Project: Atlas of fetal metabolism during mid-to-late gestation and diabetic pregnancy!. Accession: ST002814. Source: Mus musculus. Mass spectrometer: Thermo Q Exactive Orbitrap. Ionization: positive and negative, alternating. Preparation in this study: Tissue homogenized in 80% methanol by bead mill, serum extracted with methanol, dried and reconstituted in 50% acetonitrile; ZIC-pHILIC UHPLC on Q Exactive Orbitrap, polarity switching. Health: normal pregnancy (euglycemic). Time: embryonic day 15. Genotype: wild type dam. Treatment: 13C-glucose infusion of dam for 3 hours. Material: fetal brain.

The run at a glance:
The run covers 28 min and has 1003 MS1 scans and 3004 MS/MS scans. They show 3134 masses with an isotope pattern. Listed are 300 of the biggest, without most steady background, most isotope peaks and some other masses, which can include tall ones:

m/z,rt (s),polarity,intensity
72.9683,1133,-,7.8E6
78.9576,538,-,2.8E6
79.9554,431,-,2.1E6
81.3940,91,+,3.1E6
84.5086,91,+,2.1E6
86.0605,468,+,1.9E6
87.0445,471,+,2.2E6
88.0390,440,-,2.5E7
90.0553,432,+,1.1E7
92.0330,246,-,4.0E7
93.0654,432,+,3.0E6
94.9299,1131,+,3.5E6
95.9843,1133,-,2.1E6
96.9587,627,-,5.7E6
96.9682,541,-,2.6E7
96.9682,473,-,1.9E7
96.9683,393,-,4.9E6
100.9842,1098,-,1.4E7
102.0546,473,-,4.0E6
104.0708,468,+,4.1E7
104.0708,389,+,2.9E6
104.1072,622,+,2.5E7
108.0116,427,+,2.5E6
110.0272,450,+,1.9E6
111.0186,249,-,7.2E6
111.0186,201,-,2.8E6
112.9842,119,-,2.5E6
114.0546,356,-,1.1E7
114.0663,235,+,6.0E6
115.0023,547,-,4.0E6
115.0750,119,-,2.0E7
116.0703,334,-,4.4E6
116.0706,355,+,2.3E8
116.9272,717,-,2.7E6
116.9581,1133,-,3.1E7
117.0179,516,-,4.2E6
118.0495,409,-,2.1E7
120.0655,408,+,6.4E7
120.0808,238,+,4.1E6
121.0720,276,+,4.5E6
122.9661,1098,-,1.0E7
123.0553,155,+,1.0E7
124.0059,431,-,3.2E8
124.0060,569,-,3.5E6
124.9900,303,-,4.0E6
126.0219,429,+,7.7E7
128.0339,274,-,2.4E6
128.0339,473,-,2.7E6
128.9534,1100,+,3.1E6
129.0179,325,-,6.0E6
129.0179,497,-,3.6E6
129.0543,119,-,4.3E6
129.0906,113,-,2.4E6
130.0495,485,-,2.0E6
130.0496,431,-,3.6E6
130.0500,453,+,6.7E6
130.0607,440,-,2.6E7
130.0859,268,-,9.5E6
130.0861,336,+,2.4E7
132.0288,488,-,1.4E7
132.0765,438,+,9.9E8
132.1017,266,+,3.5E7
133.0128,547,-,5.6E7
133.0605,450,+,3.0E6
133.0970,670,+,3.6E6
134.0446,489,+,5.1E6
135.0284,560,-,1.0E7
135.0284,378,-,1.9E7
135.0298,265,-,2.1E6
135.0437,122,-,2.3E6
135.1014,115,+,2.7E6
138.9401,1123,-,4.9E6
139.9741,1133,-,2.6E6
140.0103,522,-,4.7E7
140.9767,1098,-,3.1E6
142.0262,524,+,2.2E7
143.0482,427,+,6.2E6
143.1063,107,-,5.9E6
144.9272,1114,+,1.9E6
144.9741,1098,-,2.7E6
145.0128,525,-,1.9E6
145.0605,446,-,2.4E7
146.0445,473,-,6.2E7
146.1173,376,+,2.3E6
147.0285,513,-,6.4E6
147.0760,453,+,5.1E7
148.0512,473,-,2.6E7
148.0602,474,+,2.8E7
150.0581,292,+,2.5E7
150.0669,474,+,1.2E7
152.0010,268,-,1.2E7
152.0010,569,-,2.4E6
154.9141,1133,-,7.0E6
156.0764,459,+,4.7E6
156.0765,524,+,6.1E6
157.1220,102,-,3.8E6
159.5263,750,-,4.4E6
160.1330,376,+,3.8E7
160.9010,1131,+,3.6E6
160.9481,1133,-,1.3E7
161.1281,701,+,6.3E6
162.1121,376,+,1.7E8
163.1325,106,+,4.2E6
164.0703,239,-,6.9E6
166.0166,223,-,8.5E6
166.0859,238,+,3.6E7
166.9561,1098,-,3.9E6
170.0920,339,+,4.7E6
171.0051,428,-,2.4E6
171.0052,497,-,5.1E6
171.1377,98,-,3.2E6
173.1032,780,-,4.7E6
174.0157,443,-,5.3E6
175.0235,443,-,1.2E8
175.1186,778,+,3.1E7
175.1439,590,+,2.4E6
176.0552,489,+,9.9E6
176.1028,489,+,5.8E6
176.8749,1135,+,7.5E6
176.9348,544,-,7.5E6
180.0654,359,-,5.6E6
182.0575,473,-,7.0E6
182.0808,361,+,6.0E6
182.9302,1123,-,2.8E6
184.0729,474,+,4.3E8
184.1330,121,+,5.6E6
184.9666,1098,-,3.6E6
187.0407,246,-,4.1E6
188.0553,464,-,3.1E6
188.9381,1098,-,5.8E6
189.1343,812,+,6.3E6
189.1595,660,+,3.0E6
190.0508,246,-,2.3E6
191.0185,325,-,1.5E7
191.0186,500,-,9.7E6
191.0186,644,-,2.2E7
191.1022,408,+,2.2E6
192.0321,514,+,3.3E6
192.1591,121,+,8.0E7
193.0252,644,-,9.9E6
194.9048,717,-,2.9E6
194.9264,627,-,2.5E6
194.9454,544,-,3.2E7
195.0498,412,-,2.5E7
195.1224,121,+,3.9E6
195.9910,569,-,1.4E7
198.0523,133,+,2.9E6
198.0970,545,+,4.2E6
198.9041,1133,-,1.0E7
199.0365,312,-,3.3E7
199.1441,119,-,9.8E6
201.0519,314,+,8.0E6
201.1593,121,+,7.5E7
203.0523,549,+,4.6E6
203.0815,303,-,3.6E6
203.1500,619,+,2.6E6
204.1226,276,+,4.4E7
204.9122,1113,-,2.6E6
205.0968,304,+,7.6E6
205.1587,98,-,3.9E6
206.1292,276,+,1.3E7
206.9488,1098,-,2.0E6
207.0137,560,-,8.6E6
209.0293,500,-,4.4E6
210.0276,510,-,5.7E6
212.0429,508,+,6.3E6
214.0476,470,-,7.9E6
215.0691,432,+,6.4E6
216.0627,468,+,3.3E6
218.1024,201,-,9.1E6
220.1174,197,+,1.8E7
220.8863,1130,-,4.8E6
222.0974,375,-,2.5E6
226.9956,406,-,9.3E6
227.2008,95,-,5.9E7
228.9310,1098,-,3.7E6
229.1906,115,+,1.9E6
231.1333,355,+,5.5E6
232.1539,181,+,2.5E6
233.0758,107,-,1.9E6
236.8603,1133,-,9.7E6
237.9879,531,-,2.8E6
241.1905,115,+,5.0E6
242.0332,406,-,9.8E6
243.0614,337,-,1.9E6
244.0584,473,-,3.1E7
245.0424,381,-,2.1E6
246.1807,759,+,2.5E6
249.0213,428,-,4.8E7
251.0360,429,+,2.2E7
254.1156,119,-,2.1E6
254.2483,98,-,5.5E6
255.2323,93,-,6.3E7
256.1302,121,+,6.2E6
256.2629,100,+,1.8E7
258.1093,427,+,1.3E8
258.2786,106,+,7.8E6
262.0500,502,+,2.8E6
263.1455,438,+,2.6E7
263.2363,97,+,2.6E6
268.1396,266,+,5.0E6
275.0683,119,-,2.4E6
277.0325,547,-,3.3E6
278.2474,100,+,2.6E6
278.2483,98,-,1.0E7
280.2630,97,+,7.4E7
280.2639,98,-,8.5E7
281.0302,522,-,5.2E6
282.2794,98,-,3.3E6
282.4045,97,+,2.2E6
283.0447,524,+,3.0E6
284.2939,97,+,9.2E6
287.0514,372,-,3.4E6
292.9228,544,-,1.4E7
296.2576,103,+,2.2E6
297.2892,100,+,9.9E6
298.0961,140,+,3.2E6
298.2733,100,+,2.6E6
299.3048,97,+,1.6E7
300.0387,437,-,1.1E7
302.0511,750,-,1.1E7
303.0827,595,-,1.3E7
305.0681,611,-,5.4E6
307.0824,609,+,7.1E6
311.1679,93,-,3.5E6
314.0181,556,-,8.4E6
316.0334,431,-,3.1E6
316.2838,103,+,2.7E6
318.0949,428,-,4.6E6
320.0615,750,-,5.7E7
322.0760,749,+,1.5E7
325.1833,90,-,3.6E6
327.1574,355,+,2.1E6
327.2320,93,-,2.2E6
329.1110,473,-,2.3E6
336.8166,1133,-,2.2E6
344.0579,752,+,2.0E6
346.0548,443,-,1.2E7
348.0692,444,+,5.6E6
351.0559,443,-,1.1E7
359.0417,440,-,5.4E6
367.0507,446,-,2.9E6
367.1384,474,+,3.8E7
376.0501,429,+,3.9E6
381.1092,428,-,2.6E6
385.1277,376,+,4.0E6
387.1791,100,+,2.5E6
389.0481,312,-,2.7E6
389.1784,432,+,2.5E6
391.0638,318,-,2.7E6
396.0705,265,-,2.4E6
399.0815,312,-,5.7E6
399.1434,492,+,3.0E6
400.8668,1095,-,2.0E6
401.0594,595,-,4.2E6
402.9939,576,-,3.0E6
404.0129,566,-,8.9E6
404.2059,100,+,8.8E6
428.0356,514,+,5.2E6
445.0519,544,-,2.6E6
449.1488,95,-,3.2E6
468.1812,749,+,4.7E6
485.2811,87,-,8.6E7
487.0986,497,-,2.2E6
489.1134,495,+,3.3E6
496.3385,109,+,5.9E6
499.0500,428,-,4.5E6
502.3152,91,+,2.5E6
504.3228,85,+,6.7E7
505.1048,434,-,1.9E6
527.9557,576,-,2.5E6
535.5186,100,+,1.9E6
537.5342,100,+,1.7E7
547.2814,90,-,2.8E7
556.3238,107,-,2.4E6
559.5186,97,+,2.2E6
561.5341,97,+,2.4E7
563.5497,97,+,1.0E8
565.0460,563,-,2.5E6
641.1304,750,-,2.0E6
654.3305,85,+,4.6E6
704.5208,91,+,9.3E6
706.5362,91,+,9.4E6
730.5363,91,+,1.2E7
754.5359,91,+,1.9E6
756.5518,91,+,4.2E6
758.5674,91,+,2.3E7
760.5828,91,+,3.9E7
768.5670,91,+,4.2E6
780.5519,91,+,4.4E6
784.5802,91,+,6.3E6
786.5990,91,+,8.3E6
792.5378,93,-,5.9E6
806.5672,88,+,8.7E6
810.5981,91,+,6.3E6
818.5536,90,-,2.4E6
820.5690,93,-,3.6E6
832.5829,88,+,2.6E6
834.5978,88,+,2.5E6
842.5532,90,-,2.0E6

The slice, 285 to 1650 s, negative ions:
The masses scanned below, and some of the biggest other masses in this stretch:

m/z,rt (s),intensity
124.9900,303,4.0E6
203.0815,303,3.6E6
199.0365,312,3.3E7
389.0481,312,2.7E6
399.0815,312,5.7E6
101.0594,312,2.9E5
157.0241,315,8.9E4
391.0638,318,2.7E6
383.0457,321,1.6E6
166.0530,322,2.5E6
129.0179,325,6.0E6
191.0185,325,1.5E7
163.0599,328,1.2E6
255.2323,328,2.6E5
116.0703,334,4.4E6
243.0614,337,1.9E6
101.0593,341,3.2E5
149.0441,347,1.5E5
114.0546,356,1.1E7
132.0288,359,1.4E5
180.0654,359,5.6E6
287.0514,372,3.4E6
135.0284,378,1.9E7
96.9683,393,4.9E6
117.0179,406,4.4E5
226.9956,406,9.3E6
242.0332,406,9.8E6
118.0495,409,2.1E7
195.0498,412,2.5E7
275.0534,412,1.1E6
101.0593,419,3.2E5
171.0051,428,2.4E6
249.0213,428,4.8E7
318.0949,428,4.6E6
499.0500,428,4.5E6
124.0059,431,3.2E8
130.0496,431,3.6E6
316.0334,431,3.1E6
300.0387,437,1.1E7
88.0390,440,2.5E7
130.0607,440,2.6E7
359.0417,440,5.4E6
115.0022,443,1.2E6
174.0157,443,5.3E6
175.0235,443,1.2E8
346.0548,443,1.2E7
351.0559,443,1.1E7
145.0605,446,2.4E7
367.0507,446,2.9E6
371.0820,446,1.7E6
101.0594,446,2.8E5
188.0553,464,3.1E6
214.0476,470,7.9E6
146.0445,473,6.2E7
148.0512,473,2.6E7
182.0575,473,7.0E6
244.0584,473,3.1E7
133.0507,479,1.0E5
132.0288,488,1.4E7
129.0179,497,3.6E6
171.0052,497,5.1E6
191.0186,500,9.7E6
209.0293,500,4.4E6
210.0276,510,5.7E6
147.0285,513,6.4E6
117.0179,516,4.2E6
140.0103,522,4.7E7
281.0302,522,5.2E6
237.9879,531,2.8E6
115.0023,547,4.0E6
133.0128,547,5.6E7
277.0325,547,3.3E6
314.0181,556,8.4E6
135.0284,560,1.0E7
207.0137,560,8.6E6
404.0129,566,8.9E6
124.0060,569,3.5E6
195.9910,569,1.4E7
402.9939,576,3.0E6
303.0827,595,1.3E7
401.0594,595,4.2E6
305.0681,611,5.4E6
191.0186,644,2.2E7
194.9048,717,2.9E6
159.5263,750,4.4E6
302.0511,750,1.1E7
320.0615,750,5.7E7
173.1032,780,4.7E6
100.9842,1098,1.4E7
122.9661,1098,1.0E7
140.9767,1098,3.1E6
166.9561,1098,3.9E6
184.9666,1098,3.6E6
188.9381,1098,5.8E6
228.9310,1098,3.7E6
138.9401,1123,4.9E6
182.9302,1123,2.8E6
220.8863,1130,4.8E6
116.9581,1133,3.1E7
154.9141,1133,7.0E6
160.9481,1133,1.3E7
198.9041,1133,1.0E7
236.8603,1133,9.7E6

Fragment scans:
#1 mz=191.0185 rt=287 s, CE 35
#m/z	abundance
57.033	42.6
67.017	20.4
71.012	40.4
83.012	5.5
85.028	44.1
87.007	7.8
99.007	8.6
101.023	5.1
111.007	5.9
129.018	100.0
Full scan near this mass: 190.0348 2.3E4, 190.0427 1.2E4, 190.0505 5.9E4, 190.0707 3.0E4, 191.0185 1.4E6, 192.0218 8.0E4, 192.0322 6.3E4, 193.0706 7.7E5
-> The ion is C6H7O7-.

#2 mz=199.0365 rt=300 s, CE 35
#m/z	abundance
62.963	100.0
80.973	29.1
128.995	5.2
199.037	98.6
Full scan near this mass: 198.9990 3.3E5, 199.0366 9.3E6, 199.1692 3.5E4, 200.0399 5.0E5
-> Tentative composition C5H12O6P-.

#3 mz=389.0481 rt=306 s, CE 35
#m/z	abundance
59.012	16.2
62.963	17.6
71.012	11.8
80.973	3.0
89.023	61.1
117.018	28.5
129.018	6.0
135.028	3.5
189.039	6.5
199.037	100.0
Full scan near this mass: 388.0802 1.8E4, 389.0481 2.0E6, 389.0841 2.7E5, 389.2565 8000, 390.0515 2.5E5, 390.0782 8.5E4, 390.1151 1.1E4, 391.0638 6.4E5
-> No annotation.

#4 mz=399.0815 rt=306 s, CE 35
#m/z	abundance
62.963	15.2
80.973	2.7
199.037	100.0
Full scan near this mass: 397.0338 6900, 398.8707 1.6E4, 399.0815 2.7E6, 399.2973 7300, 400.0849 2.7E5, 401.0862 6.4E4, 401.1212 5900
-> The ion at 199.037 would be the monomer if this is a proton-bound dimer.

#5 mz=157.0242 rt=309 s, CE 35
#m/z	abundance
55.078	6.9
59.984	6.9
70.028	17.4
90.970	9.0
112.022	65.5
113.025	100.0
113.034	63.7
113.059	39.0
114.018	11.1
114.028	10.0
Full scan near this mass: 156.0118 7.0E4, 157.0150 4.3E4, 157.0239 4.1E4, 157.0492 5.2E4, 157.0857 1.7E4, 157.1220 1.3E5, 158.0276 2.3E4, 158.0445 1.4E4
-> Neutral losses: CO2 to 113.034. The spectrum may be mixed.

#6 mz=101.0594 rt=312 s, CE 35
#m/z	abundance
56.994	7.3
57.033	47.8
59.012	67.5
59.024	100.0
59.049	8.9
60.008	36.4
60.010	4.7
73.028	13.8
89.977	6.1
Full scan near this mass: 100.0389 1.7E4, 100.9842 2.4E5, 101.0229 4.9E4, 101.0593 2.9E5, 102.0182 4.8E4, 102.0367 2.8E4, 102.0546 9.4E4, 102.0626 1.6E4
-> Neutral losses: C2H4 to 73.028, C3H6 to 59.012.

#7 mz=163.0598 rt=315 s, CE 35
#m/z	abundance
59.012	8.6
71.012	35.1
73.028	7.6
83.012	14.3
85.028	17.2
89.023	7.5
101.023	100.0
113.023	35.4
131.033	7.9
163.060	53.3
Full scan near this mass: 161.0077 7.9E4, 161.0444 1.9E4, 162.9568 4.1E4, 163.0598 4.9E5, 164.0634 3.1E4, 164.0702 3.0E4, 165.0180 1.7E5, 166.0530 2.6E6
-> The ion is C6H11O5-. Some main peaks are unassigned, so the spectrum may be mixed.

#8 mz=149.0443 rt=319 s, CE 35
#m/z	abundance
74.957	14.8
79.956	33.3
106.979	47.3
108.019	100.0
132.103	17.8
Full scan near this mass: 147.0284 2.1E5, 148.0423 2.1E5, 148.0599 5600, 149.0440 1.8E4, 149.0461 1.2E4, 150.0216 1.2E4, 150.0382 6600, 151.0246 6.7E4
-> Tentative composition C5H9O5-. A better scan would help confirm this. Some main peaks are unassigned, so the spectrum may be mixed.

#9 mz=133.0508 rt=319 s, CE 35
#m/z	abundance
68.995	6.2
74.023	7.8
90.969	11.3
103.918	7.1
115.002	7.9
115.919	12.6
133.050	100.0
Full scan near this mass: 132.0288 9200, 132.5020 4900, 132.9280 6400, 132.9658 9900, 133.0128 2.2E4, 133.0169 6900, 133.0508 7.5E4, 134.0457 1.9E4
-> The ion is C5H9O4-. A better scan would help confirm this.

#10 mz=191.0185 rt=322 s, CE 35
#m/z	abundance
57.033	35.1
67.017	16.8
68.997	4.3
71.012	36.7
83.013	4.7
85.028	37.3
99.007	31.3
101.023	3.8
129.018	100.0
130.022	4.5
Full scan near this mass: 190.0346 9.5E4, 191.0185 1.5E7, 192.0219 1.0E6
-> The ion is C6H7O7-.

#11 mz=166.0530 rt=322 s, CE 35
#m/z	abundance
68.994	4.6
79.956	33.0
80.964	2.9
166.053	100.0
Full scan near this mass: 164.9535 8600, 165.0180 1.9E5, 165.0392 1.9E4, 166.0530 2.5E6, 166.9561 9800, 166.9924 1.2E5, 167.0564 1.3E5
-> Likely inorganic or metal-containing ion. A better scan would help confirm this.

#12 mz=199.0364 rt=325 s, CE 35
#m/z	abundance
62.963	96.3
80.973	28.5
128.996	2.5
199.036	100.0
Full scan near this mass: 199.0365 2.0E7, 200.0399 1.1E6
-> Tentative composition C5H12O6P-.

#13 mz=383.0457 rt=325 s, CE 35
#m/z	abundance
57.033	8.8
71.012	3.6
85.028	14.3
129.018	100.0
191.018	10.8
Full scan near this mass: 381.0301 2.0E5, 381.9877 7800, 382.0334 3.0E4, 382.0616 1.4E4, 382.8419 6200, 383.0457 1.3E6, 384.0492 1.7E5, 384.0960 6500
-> The ion is C12H15O14-. This ion alone may not settle the call.

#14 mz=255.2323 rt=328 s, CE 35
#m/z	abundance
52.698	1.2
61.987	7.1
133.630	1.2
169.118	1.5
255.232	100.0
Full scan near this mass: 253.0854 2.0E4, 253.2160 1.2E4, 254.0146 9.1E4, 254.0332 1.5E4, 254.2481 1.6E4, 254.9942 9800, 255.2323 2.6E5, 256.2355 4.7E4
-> The ion is C16H31O2-. A better scan would help confirm this.

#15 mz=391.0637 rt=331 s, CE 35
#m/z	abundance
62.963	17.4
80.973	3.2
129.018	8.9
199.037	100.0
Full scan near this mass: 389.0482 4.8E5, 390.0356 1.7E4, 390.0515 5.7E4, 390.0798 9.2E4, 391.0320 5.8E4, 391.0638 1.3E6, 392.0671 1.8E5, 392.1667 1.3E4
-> Candidate ion formulas, none certain: C12H16N4O9P-, score 0.08.

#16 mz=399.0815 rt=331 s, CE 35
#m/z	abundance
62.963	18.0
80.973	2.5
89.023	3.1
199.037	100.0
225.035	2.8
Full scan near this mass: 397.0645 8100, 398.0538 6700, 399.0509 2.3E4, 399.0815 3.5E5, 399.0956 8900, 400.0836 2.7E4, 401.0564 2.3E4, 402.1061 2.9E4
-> The ion at 199.037 would be the monomer if this is a proton-bound dimer.

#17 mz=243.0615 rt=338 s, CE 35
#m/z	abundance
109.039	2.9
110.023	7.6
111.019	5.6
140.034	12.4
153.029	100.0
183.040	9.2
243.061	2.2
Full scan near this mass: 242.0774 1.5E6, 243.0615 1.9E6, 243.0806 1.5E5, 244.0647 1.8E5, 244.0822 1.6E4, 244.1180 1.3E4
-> Best structure, with high confidence: Pseudouridine, O=c1[nH]cc(C2OC(CO)C(O)C2O)c(=O)[nH]1 (C9H12N2O6, [M-H]-).

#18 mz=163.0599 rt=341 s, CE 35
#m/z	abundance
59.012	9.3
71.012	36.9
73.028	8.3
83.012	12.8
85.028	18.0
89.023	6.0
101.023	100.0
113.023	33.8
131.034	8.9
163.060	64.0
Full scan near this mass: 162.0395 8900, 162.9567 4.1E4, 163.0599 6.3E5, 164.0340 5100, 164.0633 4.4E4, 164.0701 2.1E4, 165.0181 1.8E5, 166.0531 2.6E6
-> The ion is C6H11O5-.

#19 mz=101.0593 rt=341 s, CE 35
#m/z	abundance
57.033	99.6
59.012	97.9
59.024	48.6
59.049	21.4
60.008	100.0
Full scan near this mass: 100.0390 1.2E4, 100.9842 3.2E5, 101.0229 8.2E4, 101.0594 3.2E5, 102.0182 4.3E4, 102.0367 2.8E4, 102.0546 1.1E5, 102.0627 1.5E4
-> Neutral losses: C3H6 to 59.012. The spectrum may be mixed.

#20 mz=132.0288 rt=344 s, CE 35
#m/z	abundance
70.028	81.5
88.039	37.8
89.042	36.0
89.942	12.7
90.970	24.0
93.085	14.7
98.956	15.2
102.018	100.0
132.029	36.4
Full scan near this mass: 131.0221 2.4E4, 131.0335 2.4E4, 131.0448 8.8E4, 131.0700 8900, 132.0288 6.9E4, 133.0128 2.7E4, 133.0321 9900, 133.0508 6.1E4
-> Neutral losses: CH2O to 102.018, CO2 to 88.039.

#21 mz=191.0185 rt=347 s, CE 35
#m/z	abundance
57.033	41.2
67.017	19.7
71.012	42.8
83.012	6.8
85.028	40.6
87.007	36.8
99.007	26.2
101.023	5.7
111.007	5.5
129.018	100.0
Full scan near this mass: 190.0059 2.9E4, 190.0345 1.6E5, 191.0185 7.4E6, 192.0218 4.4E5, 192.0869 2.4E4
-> The ion is C6H7O7-.

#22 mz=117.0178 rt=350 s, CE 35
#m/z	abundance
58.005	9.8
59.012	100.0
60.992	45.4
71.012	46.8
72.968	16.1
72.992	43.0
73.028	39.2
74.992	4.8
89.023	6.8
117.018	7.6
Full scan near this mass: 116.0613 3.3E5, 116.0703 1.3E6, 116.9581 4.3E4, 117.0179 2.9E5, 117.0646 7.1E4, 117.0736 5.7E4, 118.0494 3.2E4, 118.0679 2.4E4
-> Neutral losses: CO2 to 73.028, CH2O2 to 71.012.

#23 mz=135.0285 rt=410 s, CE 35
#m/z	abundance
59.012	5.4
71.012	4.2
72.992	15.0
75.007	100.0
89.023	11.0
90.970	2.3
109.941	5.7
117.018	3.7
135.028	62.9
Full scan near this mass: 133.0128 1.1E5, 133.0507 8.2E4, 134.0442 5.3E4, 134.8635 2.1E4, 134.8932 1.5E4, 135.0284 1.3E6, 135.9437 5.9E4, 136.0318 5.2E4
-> Neutral losses: CH2O2 to 89.023, C2H4O2 to 75.007.

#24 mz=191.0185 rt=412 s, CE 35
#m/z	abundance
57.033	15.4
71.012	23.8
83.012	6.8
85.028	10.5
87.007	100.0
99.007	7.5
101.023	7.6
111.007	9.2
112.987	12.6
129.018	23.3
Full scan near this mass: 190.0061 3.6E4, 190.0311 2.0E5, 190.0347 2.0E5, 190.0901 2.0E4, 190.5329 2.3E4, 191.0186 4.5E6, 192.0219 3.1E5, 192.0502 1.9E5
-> The ion is C6H7O7-.

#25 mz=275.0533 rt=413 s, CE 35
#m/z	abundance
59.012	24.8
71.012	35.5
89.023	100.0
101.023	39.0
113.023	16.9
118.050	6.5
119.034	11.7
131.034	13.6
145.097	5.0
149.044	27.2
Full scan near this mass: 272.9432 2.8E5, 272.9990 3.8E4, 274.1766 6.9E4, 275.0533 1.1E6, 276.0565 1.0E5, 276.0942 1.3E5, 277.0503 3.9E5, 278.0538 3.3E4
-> Tentative composition C8H16ClO8-.

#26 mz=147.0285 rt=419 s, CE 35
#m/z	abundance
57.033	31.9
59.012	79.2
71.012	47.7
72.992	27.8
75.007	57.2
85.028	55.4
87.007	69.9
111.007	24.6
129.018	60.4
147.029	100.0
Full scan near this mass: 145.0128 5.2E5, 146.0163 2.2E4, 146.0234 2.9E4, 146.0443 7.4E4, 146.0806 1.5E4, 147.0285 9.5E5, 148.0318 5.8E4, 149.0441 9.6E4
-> The ion is C5H7O5-.

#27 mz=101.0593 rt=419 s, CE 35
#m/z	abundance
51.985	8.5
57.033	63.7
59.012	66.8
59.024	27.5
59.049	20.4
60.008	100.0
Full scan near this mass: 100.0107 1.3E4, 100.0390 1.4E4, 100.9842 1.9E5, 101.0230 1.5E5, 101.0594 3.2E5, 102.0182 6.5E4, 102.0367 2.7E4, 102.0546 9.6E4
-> Neutral losses: C3H6 to 59.012. The spectrum may be mixed.

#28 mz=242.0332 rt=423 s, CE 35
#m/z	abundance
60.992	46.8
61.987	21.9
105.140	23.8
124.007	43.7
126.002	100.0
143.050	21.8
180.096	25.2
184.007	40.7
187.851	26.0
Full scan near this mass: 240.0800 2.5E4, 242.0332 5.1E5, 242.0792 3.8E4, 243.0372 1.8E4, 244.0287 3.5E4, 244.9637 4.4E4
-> Tentative composition C6H12NO7S-. A better scan would help confirm this.

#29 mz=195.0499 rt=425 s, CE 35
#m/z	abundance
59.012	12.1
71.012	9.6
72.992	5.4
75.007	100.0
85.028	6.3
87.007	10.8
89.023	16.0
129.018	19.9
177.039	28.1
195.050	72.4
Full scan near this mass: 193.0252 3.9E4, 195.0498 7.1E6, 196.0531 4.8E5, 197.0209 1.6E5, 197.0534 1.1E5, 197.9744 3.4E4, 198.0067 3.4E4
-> Tentative composition C6H11O7-. A better scan would help confirm this.

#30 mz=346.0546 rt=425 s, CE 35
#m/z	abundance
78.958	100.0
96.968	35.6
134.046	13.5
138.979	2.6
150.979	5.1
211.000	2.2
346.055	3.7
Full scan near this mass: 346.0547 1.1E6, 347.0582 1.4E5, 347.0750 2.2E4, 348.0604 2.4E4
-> Tentative composition C10H13N5O7P-. A better scan would help confirm this.

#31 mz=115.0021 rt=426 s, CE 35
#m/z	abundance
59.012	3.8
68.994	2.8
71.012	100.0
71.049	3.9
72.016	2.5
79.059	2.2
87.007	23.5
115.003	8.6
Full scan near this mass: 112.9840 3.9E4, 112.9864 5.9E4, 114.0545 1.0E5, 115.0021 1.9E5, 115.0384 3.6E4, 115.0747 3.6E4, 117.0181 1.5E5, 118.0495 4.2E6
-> Neutral losses: CO to 87.007, CO2 to 71.012.

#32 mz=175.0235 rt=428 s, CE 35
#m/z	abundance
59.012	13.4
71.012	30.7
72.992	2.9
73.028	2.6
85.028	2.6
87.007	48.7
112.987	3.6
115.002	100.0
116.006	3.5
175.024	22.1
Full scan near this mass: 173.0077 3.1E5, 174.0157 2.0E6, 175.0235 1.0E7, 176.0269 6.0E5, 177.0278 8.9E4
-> Tentative composition C6H7O6-. This ion alone may not settle the call.

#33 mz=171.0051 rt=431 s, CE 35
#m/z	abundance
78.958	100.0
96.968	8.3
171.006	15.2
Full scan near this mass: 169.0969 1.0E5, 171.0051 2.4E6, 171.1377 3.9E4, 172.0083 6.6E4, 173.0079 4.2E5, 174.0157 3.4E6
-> C3H8O6P-; most likely C3H9O6P as [M-H]-. No structure assigned.

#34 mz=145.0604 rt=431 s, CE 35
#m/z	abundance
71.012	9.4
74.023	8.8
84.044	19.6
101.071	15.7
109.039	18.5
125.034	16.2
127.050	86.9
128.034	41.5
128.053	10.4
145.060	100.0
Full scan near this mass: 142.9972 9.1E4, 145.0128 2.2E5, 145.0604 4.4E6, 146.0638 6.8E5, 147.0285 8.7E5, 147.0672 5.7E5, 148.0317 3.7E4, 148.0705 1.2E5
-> Likely Glutamine, NC(=O)CCC(N)C(=O)O (C5H10N2O3, [M-H]-).

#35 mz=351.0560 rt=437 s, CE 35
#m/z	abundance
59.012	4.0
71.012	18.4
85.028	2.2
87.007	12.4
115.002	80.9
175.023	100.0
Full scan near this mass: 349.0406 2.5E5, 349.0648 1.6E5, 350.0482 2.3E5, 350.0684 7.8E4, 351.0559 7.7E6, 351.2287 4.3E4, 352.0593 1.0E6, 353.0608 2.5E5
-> The ion is C12H15O12-.

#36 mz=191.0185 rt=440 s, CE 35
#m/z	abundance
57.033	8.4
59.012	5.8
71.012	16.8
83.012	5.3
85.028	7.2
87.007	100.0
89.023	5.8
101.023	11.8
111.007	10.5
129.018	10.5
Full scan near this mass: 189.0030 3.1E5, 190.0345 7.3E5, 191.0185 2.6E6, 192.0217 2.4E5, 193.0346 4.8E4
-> C6H7O7-; most likely C6H8O7 as [M-H]-. No structure assigned.

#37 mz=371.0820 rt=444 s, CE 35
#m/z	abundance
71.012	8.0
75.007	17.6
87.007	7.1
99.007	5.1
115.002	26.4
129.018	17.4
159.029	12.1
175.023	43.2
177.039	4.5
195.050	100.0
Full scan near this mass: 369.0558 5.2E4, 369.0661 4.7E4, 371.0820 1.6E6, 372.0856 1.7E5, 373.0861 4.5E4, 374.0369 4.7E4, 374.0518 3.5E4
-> Neutral losses: C6H8O6 to 195.050. Candidate ion formulas, none certain: C13H15N4O9-, score 0.10.

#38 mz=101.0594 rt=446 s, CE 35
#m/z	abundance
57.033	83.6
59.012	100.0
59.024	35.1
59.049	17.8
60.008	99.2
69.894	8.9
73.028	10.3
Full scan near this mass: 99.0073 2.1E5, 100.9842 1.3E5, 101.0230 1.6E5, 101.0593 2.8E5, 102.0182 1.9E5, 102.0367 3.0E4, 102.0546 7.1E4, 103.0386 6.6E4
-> Neutral losses: C2H4 to 73.028, C2H2O to 59.049, C3H6 to 59.012.

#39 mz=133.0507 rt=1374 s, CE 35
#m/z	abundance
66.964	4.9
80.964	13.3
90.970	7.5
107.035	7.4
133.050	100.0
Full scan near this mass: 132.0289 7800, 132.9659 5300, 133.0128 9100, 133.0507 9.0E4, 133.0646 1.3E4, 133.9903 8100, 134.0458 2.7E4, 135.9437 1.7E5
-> Tentative composition C5H9O4-.

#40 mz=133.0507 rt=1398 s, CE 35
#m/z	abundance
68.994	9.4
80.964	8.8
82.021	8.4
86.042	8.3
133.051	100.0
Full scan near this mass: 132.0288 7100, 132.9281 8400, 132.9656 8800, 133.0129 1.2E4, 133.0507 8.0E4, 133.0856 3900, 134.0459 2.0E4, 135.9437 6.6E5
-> Tentative composition C5H9O4-.

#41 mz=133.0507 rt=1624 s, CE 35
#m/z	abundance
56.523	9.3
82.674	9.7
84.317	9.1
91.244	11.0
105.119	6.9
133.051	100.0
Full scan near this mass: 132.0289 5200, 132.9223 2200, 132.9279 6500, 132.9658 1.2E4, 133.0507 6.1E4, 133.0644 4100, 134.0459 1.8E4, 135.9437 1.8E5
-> Tentative composition C5H9O4-. A better scan would help confirm this.

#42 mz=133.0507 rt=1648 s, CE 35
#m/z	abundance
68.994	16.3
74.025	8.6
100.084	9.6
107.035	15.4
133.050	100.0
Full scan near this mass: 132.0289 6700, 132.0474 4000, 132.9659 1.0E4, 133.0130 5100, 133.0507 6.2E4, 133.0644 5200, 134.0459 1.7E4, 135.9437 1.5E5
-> Tentative composition C5H9O4-.

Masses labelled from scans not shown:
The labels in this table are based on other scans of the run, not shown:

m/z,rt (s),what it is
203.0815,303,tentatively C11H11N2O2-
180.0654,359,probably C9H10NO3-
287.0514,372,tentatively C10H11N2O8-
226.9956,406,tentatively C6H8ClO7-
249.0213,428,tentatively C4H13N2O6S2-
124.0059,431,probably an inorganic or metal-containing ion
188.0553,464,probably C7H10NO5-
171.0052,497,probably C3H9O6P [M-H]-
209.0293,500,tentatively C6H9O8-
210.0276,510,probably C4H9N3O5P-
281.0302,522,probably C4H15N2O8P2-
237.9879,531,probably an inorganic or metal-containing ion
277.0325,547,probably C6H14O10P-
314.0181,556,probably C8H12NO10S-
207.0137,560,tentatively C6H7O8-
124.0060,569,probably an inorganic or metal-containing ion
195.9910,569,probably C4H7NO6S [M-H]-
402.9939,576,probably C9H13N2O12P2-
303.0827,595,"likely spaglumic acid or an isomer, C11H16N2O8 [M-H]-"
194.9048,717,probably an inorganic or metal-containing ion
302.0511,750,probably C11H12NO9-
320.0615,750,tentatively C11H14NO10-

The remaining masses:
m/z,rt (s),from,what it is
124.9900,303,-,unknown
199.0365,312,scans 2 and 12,tentatively C5H12O6P-
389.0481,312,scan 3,unknown
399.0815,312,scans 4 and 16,unknown
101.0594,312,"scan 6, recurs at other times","unknown (perhaps background, or a peak's tail)"
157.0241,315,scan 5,unknown
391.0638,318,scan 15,unknown
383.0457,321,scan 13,probably C12H15O14-
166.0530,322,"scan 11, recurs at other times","probably an inorganic or metal-containing ion (perhaps background, or a peak's tail)"
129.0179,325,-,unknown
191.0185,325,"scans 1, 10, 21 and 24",probably C6H7O7-
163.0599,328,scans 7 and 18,probably C6H11O5- (the spectrum may be mixed)
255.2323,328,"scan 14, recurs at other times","probably C16H31O2- (perhaps background, or a peak's tail)"
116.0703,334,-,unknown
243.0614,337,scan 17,"likely Pseudouridine, C9H12N2O6 [M-H]-"
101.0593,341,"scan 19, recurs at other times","unknown (perhaps background, or a peak's tail)"
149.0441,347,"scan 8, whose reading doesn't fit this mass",unknown
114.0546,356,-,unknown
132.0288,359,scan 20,unknown
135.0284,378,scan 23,unknown
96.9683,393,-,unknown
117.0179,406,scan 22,unknown
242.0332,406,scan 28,tentatively C6H12NO7S-
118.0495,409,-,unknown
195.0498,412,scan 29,tentatively C6H11O7-
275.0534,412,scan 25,tentatively C8H16ClO8-
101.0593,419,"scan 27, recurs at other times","unknown (perhaps background, or a peak's tail)"
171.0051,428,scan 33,probably C3H9O6P [M-H]-
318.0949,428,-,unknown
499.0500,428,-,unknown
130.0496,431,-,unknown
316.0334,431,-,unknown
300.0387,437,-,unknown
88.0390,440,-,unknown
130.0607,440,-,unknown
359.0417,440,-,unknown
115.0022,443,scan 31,unknown
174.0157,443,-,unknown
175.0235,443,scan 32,tentatively C6H7O6-
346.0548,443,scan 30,tentatively C10H13N5O7P-
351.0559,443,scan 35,probably C12H15O12-
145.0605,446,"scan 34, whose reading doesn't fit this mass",unknown
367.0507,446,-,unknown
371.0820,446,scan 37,unknown
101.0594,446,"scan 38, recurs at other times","unknown (perhaps background, or a peak's tail)"
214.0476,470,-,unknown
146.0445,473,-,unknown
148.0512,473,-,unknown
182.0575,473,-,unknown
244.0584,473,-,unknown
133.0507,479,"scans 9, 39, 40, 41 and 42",probably C5H9O4-
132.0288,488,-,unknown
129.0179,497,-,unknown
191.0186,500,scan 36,probably C6H8O7 [M-H]-
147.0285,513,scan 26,probably C5H7O5-
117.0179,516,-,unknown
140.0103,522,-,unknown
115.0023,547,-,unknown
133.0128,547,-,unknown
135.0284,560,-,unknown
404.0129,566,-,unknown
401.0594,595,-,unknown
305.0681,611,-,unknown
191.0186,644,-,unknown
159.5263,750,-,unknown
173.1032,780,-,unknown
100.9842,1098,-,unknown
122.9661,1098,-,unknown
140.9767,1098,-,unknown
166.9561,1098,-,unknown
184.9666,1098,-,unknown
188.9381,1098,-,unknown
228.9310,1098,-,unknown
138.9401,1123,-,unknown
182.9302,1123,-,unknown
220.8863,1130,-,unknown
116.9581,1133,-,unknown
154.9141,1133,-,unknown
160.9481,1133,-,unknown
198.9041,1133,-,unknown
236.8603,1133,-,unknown